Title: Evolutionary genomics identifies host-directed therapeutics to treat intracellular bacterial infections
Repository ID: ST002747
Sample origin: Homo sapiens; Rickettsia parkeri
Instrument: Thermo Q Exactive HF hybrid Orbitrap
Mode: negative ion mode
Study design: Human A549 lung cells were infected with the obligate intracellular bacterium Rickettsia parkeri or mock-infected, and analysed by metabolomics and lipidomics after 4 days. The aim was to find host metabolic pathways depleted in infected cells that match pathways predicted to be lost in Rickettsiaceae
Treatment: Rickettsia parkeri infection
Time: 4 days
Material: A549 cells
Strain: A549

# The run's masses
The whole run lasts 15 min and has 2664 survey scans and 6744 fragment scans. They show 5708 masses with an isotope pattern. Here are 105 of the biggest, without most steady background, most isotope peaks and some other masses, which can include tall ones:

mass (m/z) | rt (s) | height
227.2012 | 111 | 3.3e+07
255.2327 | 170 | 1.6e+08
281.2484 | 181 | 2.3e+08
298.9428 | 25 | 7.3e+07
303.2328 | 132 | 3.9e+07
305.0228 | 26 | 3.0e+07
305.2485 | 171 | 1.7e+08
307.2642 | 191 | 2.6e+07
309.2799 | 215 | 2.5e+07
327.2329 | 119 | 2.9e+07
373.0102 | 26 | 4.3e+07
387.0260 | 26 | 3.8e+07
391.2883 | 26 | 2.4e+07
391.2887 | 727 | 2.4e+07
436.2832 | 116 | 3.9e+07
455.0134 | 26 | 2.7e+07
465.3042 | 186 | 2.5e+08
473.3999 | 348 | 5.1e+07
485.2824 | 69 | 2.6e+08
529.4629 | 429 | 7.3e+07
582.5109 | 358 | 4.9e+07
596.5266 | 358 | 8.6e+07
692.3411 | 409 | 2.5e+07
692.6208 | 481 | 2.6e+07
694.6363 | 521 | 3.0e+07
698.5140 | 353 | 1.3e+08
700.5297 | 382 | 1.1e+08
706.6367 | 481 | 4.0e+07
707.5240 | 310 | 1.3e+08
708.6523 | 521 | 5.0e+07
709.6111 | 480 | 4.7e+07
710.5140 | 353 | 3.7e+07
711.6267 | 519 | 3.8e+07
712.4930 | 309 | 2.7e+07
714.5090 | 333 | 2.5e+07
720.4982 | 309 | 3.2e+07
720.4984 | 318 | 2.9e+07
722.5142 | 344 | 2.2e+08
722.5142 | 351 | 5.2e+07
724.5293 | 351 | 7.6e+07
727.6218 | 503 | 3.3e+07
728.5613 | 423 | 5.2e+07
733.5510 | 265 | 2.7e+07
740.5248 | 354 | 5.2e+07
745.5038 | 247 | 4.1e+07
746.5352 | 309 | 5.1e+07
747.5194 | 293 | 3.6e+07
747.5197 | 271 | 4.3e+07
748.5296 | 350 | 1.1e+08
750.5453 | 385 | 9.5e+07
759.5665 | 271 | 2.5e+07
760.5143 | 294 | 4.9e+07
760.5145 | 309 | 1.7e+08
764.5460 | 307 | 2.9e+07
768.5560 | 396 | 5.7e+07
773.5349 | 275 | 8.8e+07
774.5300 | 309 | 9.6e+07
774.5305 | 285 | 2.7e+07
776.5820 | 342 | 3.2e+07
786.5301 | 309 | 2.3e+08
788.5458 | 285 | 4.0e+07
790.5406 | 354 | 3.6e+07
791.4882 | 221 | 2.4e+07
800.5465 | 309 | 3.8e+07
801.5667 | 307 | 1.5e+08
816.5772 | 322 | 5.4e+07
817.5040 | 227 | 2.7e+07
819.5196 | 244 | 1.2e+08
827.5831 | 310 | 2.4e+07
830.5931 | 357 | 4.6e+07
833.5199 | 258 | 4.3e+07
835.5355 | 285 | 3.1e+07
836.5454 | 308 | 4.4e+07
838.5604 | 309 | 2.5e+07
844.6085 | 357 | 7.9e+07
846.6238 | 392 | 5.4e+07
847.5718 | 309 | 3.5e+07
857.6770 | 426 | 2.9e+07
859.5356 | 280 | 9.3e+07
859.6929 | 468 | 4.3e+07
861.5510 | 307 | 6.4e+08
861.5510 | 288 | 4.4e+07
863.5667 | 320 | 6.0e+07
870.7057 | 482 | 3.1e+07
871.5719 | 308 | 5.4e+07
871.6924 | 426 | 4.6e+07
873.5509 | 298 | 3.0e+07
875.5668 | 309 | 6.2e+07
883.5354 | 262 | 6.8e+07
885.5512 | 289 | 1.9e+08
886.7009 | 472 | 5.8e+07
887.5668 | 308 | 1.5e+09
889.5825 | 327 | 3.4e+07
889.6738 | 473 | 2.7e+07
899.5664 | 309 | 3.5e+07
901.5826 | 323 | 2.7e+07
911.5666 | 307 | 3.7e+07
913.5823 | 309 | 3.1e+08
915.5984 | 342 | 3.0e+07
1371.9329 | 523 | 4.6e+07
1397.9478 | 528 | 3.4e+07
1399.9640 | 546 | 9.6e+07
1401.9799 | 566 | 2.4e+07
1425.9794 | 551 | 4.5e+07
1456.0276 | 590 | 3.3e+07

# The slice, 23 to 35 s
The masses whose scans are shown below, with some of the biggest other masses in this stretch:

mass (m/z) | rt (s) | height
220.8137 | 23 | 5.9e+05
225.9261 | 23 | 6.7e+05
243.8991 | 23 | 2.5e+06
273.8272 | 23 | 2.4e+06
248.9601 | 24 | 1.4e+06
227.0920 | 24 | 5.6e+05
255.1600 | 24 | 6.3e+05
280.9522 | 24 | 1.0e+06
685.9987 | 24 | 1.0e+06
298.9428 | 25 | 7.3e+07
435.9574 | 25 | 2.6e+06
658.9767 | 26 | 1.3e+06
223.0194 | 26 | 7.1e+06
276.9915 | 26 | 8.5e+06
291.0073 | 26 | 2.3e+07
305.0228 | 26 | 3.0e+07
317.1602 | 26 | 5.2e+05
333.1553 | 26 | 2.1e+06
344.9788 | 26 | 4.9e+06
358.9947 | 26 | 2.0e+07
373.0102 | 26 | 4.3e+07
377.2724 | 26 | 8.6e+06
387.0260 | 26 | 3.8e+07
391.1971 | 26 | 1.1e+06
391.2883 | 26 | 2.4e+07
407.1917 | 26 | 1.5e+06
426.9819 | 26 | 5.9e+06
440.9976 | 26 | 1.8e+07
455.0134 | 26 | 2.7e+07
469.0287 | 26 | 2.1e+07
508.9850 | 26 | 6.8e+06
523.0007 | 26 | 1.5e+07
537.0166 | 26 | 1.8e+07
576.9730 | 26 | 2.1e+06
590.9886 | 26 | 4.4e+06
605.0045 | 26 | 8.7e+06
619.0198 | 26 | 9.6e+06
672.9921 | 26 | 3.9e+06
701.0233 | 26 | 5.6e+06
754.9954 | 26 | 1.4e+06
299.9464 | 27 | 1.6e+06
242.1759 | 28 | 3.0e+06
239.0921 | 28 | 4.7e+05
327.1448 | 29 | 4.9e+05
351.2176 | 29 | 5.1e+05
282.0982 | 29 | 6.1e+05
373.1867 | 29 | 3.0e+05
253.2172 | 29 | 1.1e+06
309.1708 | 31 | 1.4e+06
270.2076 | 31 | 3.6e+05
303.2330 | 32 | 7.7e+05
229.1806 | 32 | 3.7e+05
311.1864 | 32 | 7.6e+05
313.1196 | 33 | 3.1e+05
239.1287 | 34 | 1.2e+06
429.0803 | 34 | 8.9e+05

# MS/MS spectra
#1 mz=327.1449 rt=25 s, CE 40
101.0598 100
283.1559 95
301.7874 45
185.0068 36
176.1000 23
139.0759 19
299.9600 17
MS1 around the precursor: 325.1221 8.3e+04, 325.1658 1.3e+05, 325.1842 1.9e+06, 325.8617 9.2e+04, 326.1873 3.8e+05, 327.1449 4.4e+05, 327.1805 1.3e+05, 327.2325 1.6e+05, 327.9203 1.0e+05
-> Ion formula probably C16H23O7-. This scan alone may not settle the call.

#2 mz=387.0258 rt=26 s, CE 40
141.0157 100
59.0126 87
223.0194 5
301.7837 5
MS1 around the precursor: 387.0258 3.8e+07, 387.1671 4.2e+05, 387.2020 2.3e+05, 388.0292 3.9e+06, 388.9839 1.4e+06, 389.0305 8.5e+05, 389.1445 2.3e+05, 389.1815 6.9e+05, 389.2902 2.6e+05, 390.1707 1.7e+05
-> Reads as salt cluster ion (C10H15O10Na4-).

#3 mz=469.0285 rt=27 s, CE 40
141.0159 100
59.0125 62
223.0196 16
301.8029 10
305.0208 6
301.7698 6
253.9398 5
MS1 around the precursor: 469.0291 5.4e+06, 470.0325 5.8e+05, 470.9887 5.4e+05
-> Reads as salt cluster ion (C12H18O12Na5-).

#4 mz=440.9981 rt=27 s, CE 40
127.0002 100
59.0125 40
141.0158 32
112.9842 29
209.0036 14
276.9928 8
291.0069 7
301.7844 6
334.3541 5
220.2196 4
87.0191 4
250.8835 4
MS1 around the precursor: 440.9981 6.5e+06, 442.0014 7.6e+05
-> Reads as salt cluster ion (C10H12O10F3Na4-).

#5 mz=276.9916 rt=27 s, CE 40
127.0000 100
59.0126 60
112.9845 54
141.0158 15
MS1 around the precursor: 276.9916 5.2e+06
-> Reads as magnesium adduct ion (MgC15H6O2Cl-).

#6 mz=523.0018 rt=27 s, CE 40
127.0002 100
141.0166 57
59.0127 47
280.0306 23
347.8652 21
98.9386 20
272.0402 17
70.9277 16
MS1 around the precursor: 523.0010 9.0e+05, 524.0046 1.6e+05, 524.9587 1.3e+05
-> Reads as salt cluster ion (C12H15O12F3Na5-).

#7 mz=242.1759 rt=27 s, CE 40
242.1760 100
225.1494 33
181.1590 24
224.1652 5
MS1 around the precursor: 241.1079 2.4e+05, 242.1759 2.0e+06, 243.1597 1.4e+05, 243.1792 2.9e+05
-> C13H24NO3-; most likely C13H25NO3 as [M-H]-. No structure assigned. Class: Fatty Acyls.
Fragment ions: 242.1760 = precursor; 225.1494 = C13H21O3- loss of NH3; 224.1652 = C13H22NO2- loss of H2O; 181.1590 = C12H21O- loss of CH3NO2
Chance of each structure for C13H25NO3 [M-H]-: 13-amino-13-oxotridecanoic acid, NC(=O)CCCCCCCCCCCC(=O)O (in silico): 17%; not listed: 83%

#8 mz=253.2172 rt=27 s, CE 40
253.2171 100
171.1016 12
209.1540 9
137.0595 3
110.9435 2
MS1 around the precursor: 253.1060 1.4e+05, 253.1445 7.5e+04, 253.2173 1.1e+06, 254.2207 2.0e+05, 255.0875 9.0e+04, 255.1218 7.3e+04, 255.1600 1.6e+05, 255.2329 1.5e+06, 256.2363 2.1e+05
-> Composition C16H29O2-; not identified further. This scan alone may not settle the call.

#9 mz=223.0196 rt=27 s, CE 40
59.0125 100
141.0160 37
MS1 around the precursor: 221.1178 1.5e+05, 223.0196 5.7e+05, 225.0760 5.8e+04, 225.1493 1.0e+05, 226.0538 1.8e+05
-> Reads as salt cluster ion (C6H9O6Na2-). This scan alone may not settle the call.

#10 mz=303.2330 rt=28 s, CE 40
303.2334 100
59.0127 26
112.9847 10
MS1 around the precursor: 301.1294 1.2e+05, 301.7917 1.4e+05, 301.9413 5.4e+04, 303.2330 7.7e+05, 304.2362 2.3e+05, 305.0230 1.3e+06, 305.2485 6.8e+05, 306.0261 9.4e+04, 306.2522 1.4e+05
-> Composition C20H31O2-; not identified further. This scan alone may not settle the call.

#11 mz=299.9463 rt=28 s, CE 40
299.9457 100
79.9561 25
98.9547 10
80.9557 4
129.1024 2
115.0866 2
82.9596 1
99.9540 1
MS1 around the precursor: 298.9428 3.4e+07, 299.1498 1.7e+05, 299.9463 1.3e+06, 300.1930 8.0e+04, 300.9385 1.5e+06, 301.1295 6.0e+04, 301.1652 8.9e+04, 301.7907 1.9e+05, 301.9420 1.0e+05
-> Reads as inorganic or metal-containing ion.

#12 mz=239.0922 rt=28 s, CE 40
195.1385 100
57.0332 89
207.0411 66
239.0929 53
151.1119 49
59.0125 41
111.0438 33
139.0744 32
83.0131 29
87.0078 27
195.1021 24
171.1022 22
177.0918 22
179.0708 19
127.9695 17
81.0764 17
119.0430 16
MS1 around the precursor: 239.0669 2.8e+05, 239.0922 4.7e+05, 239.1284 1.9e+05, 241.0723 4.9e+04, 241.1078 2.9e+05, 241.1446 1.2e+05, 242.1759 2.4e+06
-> Not annotated. The spectrum may be mixed.

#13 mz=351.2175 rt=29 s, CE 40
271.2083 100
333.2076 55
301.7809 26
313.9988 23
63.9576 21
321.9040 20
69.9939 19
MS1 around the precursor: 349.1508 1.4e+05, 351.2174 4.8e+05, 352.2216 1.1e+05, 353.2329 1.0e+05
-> Composition C20H31O5-; not identified further. This scan alone may not settle the call.

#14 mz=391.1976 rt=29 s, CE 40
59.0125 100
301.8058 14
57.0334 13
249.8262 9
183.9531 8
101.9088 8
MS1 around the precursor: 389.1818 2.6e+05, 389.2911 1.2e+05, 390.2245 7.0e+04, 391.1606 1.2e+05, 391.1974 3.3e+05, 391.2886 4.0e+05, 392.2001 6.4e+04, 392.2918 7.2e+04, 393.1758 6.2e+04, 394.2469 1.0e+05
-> Composition C18H31O9-; not identified further. This scan alone may not settle the call. The spectrum may be mixed.

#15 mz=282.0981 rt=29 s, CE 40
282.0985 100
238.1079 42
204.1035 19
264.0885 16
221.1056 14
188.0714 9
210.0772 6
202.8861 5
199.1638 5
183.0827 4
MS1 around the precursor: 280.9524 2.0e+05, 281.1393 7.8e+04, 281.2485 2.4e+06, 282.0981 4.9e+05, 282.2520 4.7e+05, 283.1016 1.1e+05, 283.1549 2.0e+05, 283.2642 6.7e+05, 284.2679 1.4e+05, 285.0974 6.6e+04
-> Ion formula probably C13H16NO6-.
Fragment ions: 282.0985 = precursor; 238.1079 = C12H16NO4- loss of CO2; 221.1056 = C12H15NO3-•; 210.0772 = C10H12NO4- loss of C3H4O2; 204.1035 = C12H14NO2- loss of CH2O4; 188.0714 = C11H10NO2- loss of C2H6O4

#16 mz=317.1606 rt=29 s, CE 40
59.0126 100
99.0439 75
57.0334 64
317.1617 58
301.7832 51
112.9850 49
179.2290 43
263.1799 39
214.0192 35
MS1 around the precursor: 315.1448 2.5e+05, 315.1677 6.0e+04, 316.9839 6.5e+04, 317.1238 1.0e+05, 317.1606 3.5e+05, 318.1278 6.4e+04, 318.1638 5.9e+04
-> Composition C15H25O7-; not identified further. This scan alone may not settle the call.

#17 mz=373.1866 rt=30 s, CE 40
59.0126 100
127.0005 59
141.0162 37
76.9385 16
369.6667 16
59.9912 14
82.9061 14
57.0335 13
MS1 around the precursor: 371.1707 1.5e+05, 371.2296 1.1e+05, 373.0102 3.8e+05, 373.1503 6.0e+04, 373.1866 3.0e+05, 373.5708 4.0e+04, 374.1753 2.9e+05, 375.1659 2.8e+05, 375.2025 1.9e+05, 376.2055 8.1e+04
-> Ion formula probably C18H29O8-. This scan alone may not settle the call. Much of the strong signal is not assigned to this ion. The spectrum may be mixed.

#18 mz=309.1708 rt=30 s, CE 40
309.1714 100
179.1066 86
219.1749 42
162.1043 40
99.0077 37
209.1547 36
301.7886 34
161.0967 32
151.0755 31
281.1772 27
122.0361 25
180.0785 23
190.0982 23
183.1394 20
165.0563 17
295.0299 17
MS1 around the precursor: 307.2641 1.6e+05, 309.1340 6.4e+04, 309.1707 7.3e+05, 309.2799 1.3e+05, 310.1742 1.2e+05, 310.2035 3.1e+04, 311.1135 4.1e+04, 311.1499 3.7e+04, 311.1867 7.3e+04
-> Ion formula probably C17H25O5-.
Fragment ions: 309.1714 = precursor; 219.1749 = C15H23O- loss of C2H2O4; 209.1547 = C13H21O2-; 183.1394 = C11H19O2-; 180.0785 = C10H12O3-•; 179.1066 = C11H15O2-; 165.0563 = C9H9O3-; 162.1043 = C11H14O-•; 161.0967 = C11H13O-; 151.0755 = C9H11O2-; 99.0077 = C4H3O3-

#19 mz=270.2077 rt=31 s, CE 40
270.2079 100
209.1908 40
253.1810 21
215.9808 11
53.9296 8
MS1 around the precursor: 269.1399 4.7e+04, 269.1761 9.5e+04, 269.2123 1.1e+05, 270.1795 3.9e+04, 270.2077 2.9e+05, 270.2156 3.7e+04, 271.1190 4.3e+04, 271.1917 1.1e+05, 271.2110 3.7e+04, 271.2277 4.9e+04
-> Composition C15H28NO3-; not identified further.
Fragment ions: 270.2079 = precursor; 253.1810 = C15H25O3- loss of NH3; 209.1908 = C14H25O- loss of CH3NO2

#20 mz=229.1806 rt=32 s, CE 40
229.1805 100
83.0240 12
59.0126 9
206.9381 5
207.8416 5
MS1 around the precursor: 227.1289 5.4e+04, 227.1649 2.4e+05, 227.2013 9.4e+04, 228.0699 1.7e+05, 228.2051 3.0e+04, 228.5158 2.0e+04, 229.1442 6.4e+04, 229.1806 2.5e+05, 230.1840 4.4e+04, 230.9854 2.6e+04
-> Ion formula probably C13H25O3-. This scan alone may not settle the call.

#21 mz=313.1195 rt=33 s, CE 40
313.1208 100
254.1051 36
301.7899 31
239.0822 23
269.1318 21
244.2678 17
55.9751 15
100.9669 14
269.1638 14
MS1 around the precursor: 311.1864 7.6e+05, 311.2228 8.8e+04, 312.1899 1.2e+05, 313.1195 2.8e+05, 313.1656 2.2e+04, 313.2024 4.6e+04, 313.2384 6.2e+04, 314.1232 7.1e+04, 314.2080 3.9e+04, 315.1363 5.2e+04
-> Ion formula probably C17H17N2O4-. This scan alone may not settle the call.

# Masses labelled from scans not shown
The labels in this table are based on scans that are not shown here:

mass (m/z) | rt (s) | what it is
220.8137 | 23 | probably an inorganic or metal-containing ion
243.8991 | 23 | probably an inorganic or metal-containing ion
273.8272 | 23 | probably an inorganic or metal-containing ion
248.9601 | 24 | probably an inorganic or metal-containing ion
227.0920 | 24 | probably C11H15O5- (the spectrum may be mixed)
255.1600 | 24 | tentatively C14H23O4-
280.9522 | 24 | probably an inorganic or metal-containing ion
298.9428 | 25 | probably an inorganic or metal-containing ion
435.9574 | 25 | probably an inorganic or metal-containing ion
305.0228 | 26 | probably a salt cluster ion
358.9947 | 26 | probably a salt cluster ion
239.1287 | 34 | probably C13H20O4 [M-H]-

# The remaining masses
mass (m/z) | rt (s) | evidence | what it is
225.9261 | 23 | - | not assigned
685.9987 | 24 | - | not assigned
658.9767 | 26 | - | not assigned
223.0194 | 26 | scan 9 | probably a salt cluster ion
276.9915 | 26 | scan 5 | probably a magnesium adduct ion
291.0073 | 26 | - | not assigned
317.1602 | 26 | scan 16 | probably C15H25O7-
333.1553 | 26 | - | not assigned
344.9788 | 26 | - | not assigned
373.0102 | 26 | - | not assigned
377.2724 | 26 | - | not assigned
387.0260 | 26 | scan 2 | probably a salt cluster ion
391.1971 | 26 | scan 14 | probably C18H31O9- (the spectrum may be mixed)
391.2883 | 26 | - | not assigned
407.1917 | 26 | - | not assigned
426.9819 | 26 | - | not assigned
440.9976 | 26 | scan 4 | probably a salt cluster ion
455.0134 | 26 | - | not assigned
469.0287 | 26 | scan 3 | probably a salt cluster ion
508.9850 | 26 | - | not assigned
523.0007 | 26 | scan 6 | probably a salt cluster ion
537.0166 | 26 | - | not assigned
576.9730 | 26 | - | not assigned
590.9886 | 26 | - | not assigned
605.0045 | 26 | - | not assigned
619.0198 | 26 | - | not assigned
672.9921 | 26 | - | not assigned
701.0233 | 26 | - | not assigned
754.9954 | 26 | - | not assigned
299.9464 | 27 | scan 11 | probably an inorganic or metal-containing ion
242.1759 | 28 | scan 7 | probably C13H25NO3 [M-H]-
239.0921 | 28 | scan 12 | not assigned
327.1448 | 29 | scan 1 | tentatively C16H23O7-
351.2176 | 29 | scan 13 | probably C20H31O5-
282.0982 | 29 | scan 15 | tentatively C13H16NO6-
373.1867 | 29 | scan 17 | tentatively C18H29O8- (the spectrum may be mixed)
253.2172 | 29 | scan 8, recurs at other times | probably C16H29O2- (perhaps background, or a peak's tail)
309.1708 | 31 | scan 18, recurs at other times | tentatively C17H25O5- (perhaps background, or a peak's tail)
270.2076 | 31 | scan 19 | C15H28NO3-
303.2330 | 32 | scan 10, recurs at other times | probably C20H31O2- (perhaps background, or a peak's tail)
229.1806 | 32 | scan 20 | tentatively C13H25O3-
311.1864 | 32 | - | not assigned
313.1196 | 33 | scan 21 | tentatively C17H17N2O4-
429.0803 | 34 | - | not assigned